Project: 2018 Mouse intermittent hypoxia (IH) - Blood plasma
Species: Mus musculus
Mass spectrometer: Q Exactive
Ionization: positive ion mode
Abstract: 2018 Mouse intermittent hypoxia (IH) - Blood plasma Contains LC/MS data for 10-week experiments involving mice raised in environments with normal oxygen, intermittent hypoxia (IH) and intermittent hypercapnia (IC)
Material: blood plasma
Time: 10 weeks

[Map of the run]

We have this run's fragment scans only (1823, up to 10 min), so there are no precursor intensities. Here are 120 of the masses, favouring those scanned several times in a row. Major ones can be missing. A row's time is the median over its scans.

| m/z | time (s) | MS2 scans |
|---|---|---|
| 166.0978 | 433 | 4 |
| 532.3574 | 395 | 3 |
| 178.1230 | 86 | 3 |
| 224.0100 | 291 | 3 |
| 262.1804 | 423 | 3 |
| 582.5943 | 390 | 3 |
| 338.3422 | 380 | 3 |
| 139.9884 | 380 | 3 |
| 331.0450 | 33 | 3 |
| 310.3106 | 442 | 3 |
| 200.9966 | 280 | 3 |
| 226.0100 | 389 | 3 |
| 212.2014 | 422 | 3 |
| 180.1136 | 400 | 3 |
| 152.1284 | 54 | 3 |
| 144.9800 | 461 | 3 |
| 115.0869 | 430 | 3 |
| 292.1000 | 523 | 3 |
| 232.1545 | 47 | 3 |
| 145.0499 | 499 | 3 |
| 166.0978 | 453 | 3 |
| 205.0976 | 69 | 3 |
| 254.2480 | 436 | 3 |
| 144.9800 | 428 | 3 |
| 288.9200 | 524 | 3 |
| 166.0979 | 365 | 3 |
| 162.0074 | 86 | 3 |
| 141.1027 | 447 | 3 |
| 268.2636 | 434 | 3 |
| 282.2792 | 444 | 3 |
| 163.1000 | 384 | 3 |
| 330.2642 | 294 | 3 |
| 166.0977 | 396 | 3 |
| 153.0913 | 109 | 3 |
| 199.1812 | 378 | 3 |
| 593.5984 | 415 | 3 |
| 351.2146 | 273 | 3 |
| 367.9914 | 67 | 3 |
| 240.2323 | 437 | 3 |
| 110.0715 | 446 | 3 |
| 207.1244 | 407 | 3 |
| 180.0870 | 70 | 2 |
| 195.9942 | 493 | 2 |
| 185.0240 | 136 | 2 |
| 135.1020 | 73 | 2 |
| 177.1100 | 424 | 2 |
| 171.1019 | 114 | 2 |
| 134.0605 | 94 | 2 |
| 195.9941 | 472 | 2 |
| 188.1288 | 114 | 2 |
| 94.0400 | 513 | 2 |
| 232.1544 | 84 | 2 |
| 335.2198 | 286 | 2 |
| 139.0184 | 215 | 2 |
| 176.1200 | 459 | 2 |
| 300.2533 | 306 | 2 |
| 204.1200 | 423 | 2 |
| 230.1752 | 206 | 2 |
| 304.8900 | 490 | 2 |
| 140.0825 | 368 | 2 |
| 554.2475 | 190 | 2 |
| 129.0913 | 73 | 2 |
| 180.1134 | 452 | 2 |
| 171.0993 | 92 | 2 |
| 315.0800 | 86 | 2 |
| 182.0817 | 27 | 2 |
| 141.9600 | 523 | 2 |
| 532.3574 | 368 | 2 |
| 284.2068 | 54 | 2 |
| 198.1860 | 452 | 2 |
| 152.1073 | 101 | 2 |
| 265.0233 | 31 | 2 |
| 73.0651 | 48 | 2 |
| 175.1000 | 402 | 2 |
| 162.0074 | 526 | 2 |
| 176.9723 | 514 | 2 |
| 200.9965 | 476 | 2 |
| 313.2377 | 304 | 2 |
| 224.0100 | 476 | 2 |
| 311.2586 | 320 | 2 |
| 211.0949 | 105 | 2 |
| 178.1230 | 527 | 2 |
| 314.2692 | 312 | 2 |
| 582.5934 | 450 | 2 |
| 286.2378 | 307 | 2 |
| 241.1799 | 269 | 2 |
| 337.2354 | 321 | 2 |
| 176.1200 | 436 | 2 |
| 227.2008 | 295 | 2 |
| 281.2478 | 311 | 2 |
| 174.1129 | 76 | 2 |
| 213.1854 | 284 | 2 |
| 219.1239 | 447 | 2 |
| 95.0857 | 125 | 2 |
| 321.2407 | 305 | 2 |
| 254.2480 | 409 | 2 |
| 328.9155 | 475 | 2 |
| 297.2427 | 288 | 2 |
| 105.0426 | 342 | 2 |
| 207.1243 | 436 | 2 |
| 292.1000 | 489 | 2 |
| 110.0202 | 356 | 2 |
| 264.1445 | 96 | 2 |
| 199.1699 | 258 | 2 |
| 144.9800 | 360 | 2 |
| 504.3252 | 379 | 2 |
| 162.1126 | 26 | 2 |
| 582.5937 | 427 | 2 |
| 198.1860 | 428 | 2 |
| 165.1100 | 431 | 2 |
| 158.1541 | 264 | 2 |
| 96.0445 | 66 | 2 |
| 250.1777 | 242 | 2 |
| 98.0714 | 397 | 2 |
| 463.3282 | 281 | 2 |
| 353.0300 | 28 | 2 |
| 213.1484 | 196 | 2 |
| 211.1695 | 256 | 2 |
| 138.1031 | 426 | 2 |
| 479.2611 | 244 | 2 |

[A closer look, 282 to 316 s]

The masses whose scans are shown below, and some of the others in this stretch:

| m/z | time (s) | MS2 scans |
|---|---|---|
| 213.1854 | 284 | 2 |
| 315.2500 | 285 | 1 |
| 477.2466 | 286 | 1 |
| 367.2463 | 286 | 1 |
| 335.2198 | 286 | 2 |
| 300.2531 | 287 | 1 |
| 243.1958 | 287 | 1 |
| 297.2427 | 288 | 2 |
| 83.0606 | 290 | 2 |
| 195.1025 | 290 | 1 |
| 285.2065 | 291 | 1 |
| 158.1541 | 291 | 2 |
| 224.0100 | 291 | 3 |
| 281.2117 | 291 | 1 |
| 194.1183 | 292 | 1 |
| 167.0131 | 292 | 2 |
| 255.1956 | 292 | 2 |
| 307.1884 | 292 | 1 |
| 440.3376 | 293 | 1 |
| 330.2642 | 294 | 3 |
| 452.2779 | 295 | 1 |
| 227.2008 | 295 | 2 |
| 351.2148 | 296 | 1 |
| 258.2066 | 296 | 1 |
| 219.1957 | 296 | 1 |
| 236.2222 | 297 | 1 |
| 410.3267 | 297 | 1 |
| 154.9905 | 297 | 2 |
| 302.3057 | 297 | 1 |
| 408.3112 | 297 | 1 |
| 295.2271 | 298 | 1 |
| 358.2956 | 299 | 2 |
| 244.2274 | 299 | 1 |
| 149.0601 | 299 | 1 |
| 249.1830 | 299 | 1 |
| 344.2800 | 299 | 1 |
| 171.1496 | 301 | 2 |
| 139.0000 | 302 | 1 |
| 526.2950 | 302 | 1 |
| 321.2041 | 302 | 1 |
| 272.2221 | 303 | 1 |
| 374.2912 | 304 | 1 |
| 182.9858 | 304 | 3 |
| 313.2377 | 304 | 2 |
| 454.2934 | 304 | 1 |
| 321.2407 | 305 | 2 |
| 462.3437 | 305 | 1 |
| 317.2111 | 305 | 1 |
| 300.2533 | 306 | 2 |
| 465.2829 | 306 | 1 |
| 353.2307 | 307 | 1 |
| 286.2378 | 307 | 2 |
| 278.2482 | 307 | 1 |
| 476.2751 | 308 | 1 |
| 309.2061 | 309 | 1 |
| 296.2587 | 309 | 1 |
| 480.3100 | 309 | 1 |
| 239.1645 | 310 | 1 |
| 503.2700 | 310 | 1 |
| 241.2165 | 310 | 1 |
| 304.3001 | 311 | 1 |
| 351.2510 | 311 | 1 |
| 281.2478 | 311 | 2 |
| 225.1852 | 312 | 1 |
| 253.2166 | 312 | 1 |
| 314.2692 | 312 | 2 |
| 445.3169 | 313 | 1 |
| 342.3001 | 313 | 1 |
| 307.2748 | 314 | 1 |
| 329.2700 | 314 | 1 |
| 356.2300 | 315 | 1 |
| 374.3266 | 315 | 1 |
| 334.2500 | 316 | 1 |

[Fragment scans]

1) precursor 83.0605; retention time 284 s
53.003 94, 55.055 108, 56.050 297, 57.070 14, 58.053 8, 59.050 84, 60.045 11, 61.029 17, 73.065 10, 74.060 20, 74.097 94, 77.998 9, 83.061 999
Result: Ion C4H7N2+, likely [M+H]+ of C4H6N2; structure open.

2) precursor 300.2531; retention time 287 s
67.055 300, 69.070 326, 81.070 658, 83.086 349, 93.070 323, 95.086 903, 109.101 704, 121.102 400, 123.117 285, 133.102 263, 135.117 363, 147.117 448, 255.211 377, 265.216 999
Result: Ion C17H34NO3+, likely [M+NH4]+ of C17H30O3; structure open.
Assigned peaks:
- 265.216: C17H29O2+ loss of H2O + NH3
- 147.117: C11H15+
- 135.117: C10H15+
- 133.102: C10H13+
- 123.117: C9H15+
- 121.102: C9H13+
- 109.101: C8H13+
- 95.086: C7H11+
- 93.070: C7H9+
- 83.086: C6H11+
- 81.070: C6H9+
- 69.070: C5H9+
- 67.055: C5H7+

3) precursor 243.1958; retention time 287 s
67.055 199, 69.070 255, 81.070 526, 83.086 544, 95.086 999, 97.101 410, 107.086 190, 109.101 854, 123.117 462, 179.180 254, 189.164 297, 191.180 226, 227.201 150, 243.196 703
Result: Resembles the [M+H-H2O]+ spectrum of Brassylic acid (O=C(O)CCCCCCCCCCCC(=O)O, m/z 227.1642); the precursor differs by +CH4. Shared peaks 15, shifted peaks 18. Ion formula C14H27O3+. The formula is firmer than the structure.
Assigned peaks:
- 243.196: C14H27O3+ (precursor)
- 189.164: C14H21+ loss of 3 H2O
- 179.180: C13H23+ loss of CH2O2 + H2O
- 123.117: C9H15+
- 109.101: C8H13+
- 107.086: C8H11+
- 97.101: C7H13+
- 95.086: C7H11+
- 83.086: C6H11+
- 81.070: C6H9+

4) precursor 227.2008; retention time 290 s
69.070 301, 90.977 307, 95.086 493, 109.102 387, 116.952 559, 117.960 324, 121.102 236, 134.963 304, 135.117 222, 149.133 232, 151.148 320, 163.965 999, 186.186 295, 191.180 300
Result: Ion C14H27O2+, likely [M+H]+ of C14H26O2; structure open. Much of the strong signal is not assigned to this ion.

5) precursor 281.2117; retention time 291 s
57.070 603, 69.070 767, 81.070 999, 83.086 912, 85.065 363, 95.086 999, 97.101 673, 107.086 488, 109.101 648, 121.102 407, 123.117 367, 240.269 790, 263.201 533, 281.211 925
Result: The ion is C17H29O3+.
Assigned peaks:
- 281.211: C17H29O3+ (precursor)
- 263.201: C17H27O2+ loss of H2O
- 123.117: C9H15+
- 121.102: C9H13+
- 109.101: C8H13+
- 107.086: C8H11+
- 97.101: C7H13+
- 95.086: C7H11+
- 85.065: C5H9O+
- 83.086: C6H11+
- 81.070: C6H9+
- 69.070: C5H9+
- 57.070: C4H9+

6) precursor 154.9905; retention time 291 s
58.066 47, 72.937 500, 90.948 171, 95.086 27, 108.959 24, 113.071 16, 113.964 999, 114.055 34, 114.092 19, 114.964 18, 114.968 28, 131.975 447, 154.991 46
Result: Reads as inorganic or metal-containing ion.

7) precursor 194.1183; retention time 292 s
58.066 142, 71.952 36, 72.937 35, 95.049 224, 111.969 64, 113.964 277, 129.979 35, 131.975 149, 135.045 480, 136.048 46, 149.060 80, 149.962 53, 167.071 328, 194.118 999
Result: Ion C11H16NO2+, likely [M+H]+ of C11H15NO2; structure open.
Assigned peaks:
- 194.118: C11H16NO2+ (precursor)
- 149.060: C9H9O2+ loss of C2H7N
- 135.045: C8H7O2+ loss of C3H9N
- 95.049: C6H7O+ loss of C5H9NO
- 58.066: C3H8N+

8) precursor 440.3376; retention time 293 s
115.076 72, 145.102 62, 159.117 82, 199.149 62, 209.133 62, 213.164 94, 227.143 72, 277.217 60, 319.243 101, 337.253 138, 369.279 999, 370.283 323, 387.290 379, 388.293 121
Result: [M+NH4]+ of C25H42O5: Cholic Acid, Methyl Ester, COC(=O)CCC(C)C1CCC2C3C(O)CC4CC(O)CCC4(C)C3CC(O)C12C, or an isomer much like it. Class: Steroids and steroid derivatives.
Candidates for C25H42O5 [M+NH4]+, with the chance of each:
- Cholic Acid, Methyl Ester, COC(=O)CCC(C)C1CCC2C3C(O)CC4CC(O)CCC4(C)C3CC(O)C12C (0.28)
- CC(CC(C)C1CCC2C3C(O)CC4CC(O)CCC4(C)C3CC(O)C12C)C(=O)O (0.06)
- COC(=O)CCC(C)C1CC(O)C2C3C(O)CC4CC(O)CCC4(C)C3CCC12C (0.03)
- other (0.63)
Assigned peaks:
- 387.290: C25H39O3+ loss of 2 H2O + NH3
- 369.279: C25H37O2+
- 337.253: C24H33O+
- 277.217: C18H29O2+
- 227.143: C16H19O+
- 213.164: C16H21+
- 209.133: C16H17+
- 199.149: C15H19+
- 159.117: C12H15+
- 145.102: C11H13+
- 115.076: C6H11O2+

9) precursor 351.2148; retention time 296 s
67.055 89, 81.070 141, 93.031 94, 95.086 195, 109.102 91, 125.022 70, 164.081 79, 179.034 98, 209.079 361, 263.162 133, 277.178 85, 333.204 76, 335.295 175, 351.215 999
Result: Ion C18H32NaO5+, likely [M+Na]+ of C18H32O5; structure open.
Assigned peaks:
- 351.215: C18H32NaO5+ (precursor)
- 333.204: C18H30NaO4+ loss of H2O
- 277.178: C15H26NaO3+ loss of C3H6O2
- 263.162: C14H24NaO3+ loss of C4H8O2
- 209.079: C9H14NaO4+
- 125.022: C4H6NaO3+
- 109.102: C8H13+
- 95.086: C7H11+
- 93.031: C4H6NaO+
- 81.070: C6H9+
- 67.055: C5H7+

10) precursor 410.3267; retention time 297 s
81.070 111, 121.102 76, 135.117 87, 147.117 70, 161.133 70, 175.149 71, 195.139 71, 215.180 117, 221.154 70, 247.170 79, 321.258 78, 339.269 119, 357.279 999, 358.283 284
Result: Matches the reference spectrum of Deoxycholic acid. Formula C24H40O4, ion [M+NH4]+, structure CC(CCC(=O)O)C1CCC2C3CCC4CC(O)CCC4(C)C3CC(O)C12C. The isomer ChenoDeoxyCholic acid (CC(CCC(=O)O)C1CCC2C3C(O)CC4CC(O)CCC4(C)C3CCC12C) fits about as well.
Assigned peaks:
- 357.279: C24H37O2+ loss of 2 H2O + NH3
- 339.269: C24H35O+
- 321.258: C24H33+
- 221.154: C14H21O2+
- 215.180: C16H23+
- 195.139: C12H19O2+
- 175.149: C13H19+
- 161.133: C12H17+
- 147.117: C11H15+
- 135.117: C10H15+
- 121.102: C9H13+
- 81.070: C6H9+

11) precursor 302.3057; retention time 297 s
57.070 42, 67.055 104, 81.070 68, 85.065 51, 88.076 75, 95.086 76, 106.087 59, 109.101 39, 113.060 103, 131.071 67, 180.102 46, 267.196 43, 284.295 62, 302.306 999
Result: The ion is C18H40NO2+.
Assigned peaks:
- 302.306: C18H40NO2+ (precursor)
- 284.295: C18H38NO+ loss of H2O
- 109.101: C8H13+
- 95.086: C7H11+
- 85.065: C5H9O+
- 81.070: C6H9+
- 67.055: C5H7+
- 57.070: C4H9+

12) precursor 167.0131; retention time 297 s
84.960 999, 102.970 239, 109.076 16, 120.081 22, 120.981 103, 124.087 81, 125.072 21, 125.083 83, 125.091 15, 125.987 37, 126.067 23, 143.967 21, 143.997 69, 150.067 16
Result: Reads as inorganic or metal-containing ion.

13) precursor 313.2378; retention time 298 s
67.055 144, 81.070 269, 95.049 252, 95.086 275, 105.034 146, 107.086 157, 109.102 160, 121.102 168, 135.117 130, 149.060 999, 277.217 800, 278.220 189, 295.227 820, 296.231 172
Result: Tentatively the lipid FA 18:2;O2 (C18H32O4, [M+H]+).
Assigned peaks:
- 295.227: C18H31O3+ loss of H2O
- 277.217: C18H29O2+ loss of 2 H2O
- 149.060: C9H9O2+
- 135.117: C10H15+
- 121.102: C9H13+
- 109.102: C8H13+
- 107.086: C8H11+
- 105.034: C7H5O+
- 95.086: C7H11+
- 95.049: C6H7O+
- 81.070: C6H9+
- 67.055: C5H7+

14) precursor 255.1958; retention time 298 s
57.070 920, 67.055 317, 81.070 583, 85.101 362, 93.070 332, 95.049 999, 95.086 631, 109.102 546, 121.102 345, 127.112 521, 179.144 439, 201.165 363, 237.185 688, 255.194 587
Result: Neutral losses: H2O to 237.185, 3 H2O to 201.165. By mass alone: 127.112 C8H15O+, 121.102 C9H13+, 109.102 C8H13+, 95.086 C7H11+, 95.049 C6H7O+, 93.070 C7H9+, 85.101 C6H13+, 81.070 C6H9+, 67.055 C5H7+, 57.070 C4H9+. Formula: undetermined. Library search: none.

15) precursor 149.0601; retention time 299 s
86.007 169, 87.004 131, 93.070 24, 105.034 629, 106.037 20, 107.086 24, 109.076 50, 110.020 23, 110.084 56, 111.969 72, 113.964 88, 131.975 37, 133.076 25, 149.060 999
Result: Ion C9H9O2+, likely [M+H]+ of C9H8O2; structure open.
Candidates for C9H8O2 [M+H]+, with the chance of each:
- Cinnamic acid, O=C(O)C=Cc1ccccc1 (0.26)
- Vinyl benzoate, C=COC(=O)c1ccccc1 (0.14)
- other (0.60)
Assigned peaks:
- 149.060: C9H9O2+ (precursor)
- 105.034: C7H5O+ loss of C2H4O

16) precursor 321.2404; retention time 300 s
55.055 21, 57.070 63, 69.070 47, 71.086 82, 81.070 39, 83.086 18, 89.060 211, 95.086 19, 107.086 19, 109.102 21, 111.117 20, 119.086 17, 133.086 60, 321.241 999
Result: Ion C18H34NaO3+, likely [M+Na]+ of C18H34O3; structure open. A better scan would help confirm this.
Assigned peaks:
- 321.241: C18H34NaO3+ (precursor)
- 119.086: C9H11+
- 111.117: C8H15+
- 109.102: C8H13+
- 107.086: C8H11+
- 95.086: C7H11+
- 83.086: C6H11+
- 81.070: C6H9+
- 71.086: C5H11+
- 69.070: C5H9+
- 57.070: C4H9+
- 55.055: C4H7+

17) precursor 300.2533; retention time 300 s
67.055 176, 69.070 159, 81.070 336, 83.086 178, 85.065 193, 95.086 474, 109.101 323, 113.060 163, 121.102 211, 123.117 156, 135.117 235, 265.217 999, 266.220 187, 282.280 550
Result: Ion formula probably C17H34NO3+.
Assigned peaks:
- 265.217: C17H29O2+ loss of H2O + NH3
- 135.117: C10H15+
- 123.117: C9H15+
- 121.102: C9H13+
- 113.060: C6H9O2+
- 109.101: C8H13+
- 95.086: C7H11+
- 85.065: C5H9O+
- 83.086: C6H11+
- 81.070: C6H9+
- 69.070: C5H9+
- 67.055: C5H7+

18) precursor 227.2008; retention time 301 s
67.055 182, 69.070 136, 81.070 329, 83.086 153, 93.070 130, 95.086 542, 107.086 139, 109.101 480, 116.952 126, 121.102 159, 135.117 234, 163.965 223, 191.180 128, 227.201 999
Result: The ion is C14H27O2+.
Assigned peaks:
- 227.201: C14H27O2+ (precursor)
- 191.180: C14H23+ loss of 2 H2O
- 121.102: C9H13+
- 109.101: C8H13+
- 107.086: C8H11+
- 95.086: C7H11+
- 93.070: C7H9+
- 83.086: C6H11+
- 81.070: C6H9+
- 69.070: C5H9+
- 67.055: C5H7+

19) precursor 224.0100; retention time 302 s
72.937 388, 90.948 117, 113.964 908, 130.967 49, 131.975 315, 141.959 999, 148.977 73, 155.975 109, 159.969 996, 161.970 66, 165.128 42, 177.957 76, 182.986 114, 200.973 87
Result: Reads as inorganic or metal-containing ion.

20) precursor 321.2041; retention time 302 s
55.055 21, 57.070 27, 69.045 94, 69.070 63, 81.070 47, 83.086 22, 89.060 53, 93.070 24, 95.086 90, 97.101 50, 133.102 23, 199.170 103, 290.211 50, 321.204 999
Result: The ion is C17H30NaO4+. This ion alone may not settle the call.
Assigned peaks:
- 321.204: C17H30NaO4+ (precursor)
- 199.170: C12H23O2+
- 133.102: C10H13+
- 97.101: C7H13+
- 95.086: C7H11+
- 93.070: C7H9+
- 83.086: C6H11+
- 81.070: C6H9+
- 69.070: C5H9+
- 57.070: C4H9+
- 55.055: C4H7+

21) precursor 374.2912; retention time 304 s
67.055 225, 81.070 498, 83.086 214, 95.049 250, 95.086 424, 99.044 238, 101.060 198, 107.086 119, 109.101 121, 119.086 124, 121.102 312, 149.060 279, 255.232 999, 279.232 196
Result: Ion formula probably C20H40NO5+. A better scan would help confirm this.
Assigned peaks:
- 279.232: C18H31O2+
- 255.232: C16H31O2+
- 149.060: C9H9O2+
- 121.102: C9H13+
- 119.086: C9H11+
- 109.101: C8H13+
- 107.086: C8H11+
- 101.060: C5H9O2+
- 99.044: C5H7O2+
- 95.086: C7H11+
- 95.049: C6H7O+
- 83.086: C6H11+
- 81.070: C6H9+
- 67.055: C5H7+

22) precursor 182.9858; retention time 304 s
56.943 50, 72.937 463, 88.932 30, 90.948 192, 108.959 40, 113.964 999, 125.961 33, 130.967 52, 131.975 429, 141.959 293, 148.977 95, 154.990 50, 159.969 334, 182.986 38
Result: Reads as inorganic or metal-containing ion.

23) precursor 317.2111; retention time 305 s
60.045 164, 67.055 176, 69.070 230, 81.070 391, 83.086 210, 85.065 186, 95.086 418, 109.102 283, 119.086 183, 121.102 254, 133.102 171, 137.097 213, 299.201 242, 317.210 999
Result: Neutral losses: H2O to 299.201. By mass alone: 137.097 C9H13O+, 133.102 C10H13+, 121.102 C9H13+, 119.086 C9H11+, 109.102 C8H13+, 95.086 C7H11+, 85.065 C5H9O+, 83.086 C6H11+, 81.070 C6H9+, 69.070 C5H9+, 67.055 C5H7+, 60.045 C2H6NO+. Formula: undetermined. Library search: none.

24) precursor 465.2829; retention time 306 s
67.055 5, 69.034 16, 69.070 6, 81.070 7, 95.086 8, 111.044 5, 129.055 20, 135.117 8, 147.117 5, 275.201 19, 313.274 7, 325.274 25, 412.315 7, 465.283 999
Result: Ion C24H42NaO7+, likely [M+Na]+ of C24H42O7; structure open. This ion alone may not settle the call.
Assigned peaks:
- 465.283: C24H42NaO7+ (precursor)
- 325.274: C20H37O3+
- 313.274: C19H37O3+
- 275.201: C18H27O2+
- 147.117: C11H15+
- 135.117: C10H15+
- 129.055: C6H9O3+
- 111.044: C6H7O2+
- 95.086: C7H11+
- 81.070: C6H9+
- 69.070: C5H9+
- 69.034: C4H5O+
- 67.055: C5H7+

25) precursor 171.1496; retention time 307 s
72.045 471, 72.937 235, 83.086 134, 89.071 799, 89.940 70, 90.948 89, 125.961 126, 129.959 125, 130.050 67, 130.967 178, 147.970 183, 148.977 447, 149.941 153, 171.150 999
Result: [M+H]+ of C9H18N2O; best candidate, uncertain: 3-Cyclohexyl-1,1-dimethylurea, CN(C)C(=O)NC1CCCCC1.

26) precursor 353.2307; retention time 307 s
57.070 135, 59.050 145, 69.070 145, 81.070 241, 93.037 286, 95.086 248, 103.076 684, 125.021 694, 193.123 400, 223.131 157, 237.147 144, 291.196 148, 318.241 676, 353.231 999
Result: Ion formula probably C18H34NaO5+. A better scan would help confirm this.
Assigned peaks:
- 353.231: C18H34NaO5+ (precursor)
- 237.147: C12H22NaO3+
- 223.131: C11H20NaO3+
- 193.123: C12H17O2+
- 125.021: C4H6NaO3+
- 103.076: C5H11O2+
- 95.086: C7H11+
- 81.070: C6H9+
- 69.070: C5H9+
- 59.050: C3H7O+
- 57.070: C4H9+

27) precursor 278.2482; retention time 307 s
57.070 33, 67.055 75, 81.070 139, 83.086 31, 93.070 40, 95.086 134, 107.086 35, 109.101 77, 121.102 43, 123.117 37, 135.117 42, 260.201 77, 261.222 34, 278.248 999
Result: Likely the lipid FA 18:3 amide (C18H31NO, [M+H]+).
Assigned peaks:
- 278.248: C18H32NO+ (precursor)
- 261.222: C18H29O+ loss of NH3
- 135.117: C10H15+
- 123.117: C9H15+
- 121.102: C9H13+
- 109.101: C8H13+
- 107.086: C8H11+
- 95.086: C7H11+
- 93.070: C7H9+
- 83.086: C6H11+
- 81.070: C6H9+
- 67.055: C5H7+
- 57.070: C4H9+

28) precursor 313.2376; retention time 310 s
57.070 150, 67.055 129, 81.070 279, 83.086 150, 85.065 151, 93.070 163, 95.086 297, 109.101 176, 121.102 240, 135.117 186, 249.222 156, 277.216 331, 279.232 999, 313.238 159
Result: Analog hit: 8-hydroxy-8-(3-octyloxiran-2-yl)octanoic acid | CCCCCCCCC1OC1C(O)CCCCCCC(=O)O | [M+H-H2O]+ | delta +15.9949 | +O. (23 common, 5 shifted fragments) That gives C18H33O4+. The scaffold is a hypothesis.
Assigned peaks:
- 313.238: C18H33O4+ (precursor)
- 277.216: C18H29O2+ loss of 2 H2O
- 249.222: C17H29O+ loss of CH2O2 + H2O
- 135.117: C10H15+
- 121.102: C9H13+
- 109.101: C8H13+
- 95.086: C7H11+
- 93.070: C7H9+
- 85.065: C5H9O+
- 83.086: C6H11+
- 81.070: C6H9+
- 67.055: C5H7+
- 57.070: C4H9+

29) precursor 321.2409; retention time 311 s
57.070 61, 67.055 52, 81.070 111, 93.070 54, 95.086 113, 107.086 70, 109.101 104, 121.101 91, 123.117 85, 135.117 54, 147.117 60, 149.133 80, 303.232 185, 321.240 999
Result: By mass alone: 149.133 C11H17+, 147.117 C11H15+, 123.117 C9H15+, 121.101 C9H13+, 109.101 C8H13+, 107.086 C8H11+, 95.086 C7H11+, 93.070 C7H9+, 81.070 C6H9+, 67.055 C5H7+, 57.070 C4H9+. Formula: undetermined. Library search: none.

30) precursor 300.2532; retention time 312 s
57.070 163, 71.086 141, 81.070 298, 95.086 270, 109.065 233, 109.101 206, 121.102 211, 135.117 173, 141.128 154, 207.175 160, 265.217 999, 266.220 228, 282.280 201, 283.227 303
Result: The ion is C17H34NO3+.
Assigned peaks:
- 283.227: C17H31O3+ loss of NH3
- 265.217: C17H29O2+ loss of H2O + NH3
- 207.175: C14H23O+
- 141.128: C9H17O+
- 135.117: C10H15+
- 121.102: C9H13+
- 109.101: C8H13+
- 109.065: C7H9O+
- 95.086: C7H11+
- 81.070: C6H9+
- 71.086: C5H11+
- 57.070: C4H9+

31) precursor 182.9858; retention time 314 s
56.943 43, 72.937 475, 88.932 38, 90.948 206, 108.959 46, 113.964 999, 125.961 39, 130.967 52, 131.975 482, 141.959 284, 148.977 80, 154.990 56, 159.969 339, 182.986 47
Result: Reads as inorganic or metal-containing ion.

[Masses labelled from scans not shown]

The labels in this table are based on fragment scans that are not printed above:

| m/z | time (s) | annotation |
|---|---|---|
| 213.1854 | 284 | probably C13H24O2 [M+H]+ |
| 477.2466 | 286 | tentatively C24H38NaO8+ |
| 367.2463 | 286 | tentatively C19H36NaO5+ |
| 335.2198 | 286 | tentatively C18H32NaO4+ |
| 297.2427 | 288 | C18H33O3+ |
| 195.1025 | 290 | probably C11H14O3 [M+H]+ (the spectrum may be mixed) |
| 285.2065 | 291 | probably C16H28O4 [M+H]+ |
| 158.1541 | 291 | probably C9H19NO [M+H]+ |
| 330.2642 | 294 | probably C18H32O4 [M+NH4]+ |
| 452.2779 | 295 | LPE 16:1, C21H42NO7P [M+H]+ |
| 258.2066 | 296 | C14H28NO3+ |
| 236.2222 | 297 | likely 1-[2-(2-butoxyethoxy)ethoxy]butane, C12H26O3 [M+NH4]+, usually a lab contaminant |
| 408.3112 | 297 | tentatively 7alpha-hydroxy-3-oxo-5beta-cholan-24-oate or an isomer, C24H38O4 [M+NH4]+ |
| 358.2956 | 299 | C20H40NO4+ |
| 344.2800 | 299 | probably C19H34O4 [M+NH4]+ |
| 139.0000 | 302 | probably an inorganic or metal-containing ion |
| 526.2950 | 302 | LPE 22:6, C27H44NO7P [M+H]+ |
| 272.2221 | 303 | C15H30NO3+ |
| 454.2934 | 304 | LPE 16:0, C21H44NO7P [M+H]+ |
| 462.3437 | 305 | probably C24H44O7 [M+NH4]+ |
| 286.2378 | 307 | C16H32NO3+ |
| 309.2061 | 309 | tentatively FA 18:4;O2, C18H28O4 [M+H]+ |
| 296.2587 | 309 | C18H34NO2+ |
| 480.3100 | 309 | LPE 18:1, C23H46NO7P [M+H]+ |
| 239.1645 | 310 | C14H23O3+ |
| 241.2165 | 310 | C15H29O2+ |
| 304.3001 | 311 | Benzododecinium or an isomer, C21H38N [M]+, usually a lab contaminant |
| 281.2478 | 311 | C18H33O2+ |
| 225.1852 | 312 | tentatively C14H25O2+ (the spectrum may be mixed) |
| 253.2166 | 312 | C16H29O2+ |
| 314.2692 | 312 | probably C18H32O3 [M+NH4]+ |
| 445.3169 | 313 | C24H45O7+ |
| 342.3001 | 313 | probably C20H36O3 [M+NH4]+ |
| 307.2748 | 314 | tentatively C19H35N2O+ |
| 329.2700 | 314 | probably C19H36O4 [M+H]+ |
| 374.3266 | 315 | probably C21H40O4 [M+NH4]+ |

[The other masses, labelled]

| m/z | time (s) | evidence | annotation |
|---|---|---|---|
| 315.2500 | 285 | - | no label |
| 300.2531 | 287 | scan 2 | probably C17H30O3 [M+NH4]+ |
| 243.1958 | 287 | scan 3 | C14H27O3+ |
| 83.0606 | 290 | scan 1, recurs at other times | probably C4H6N2 [M+H]+ (perhaps background, or a peak's tail) |
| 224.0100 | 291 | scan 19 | probably an inorganic or metal-containing ion |
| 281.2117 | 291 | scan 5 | C17H29O3+ |
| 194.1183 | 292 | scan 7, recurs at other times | probably C11H15NO2 [M+H]+ (perhaps background, or a peak's tail) |
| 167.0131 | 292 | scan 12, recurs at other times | probably an inorganic or metal-containing ion (perhaps background, or a peak's tail) |
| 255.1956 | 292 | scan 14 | no label |
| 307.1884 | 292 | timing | probably [M+Na]+ of the molecule that gives 285.2065 (C16H28O4) |
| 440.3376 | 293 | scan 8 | Cholic Acid, Methyl Ester or an isomer, C25H42O5 [M+NH4]+ |
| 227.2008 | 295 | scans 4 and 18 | probably C14H26O2 [M+H]+ (the spectrum may be mixed) |
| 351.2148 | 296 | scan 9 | probably C18H32O5 [M+Na]+ |
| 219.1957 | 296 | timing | probably [M+H]+ of the molecule that gives 236.2222 (likely 1-[2-(2-butoxyethoxy)ethoxy]butane), usually a lab contaminant |
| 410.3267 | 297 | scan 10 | putatively Deoxycholic acid or an isomer, C24H40O4 [M+NH4]+ |
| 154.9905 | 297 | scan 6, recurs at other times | probably an inorganic or metal-containing ion (perhaps background, or a peak's tail) |
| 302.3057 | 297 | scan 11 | C18H40NO2+ |
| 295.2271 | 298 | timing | probably [M+H-H2O]+ of the molecule that gives 330.2642 (C18H32O4) |
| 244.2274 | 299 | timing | probably [M+NH4]+ of the molecule that gives 227.2008 (C14H26O2) |
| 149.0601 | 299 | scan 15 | probably C9H8O2 [M+H]+ |
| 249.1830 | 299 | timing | probably [M+Na]+ of the molecule that gives 227.2008 (C14H26O2) |
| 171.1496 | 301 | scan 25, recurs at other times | tentatively 3-Cyclohexyl-1,1-dimethylurea, C9H18N2O [M+H]+ (perhaps background, or a peak's tail) |
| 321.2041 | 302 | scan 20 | probably C17H30NaO4+ |
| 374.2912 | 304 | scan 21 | tentatively C20H40NO5+ |
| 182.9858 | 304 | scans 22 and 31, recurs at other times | probably an inorganic or metal-containing ion (perhaps background, or a peak's tail) |
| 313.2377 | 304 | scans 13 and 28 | tentatively FA 18:2;O2, C18H32O4 [M+H]+ |
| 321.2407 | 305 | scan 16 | probably C18H34O3 [M+Na]+ |
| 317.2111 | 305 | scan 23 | no label |
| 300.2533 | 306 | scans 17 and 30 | tentatively C17H34NO3+ |
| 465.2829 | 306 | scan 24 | probably C24H42O7 [M+Na]+ |
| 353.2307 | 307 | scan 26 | tentatively C18H34NaO5+ |
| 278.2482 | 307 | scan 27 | likely FA 18:3 amide, C18H31NO [M+H]+ |
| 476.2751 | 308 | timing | probably [M+Na]+ of the molecule that gives 454.2934 (LPE 16:0) |
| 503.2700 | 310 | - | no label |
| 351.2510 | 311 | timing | probably [M+Na]+ of the molecule that gives 329.2700 (C19H36O4) |
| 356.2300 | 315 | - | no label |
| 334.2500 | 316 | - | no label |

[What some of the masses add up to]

- At 291 s, 2 masses probably come from one molecule, C16H28O4: 285.2065 [M+H]+ and 307.1884 [M+Na]+.
- At 294 s, 2 masses probably come from one molecule, C18H32O4: 330.2642 [M+NH4]+ and 295.2271 [M+H-H2O]+.
- At 295 s, 3 masses probably come from one molecule, C14H26O2: 227.2008 [M+H]+, 249.1830 [M+Na]+ and 244.2274 [M+NH4]+.
- At 297 s, 2 masses probably come from one molecule, likely 1-[2-(2-butoxyethoxy)ethoxy]butane (C12H26O3), usually a lab contaminant: 236.2222 [M+NH4]+ and 219.1957 [M+H]+.
- At 304 s, 2 masses probably come from one molecule, LPE 16:0 (C21H44NO7P): 454.2934 [M+H]+ and 476.2751 [M+Na]+.
- At 314 s, 2 masses probably come from one molecule, C19H36O4: 329.2700 [M+H]+ and 351.2510 [M+Na]+.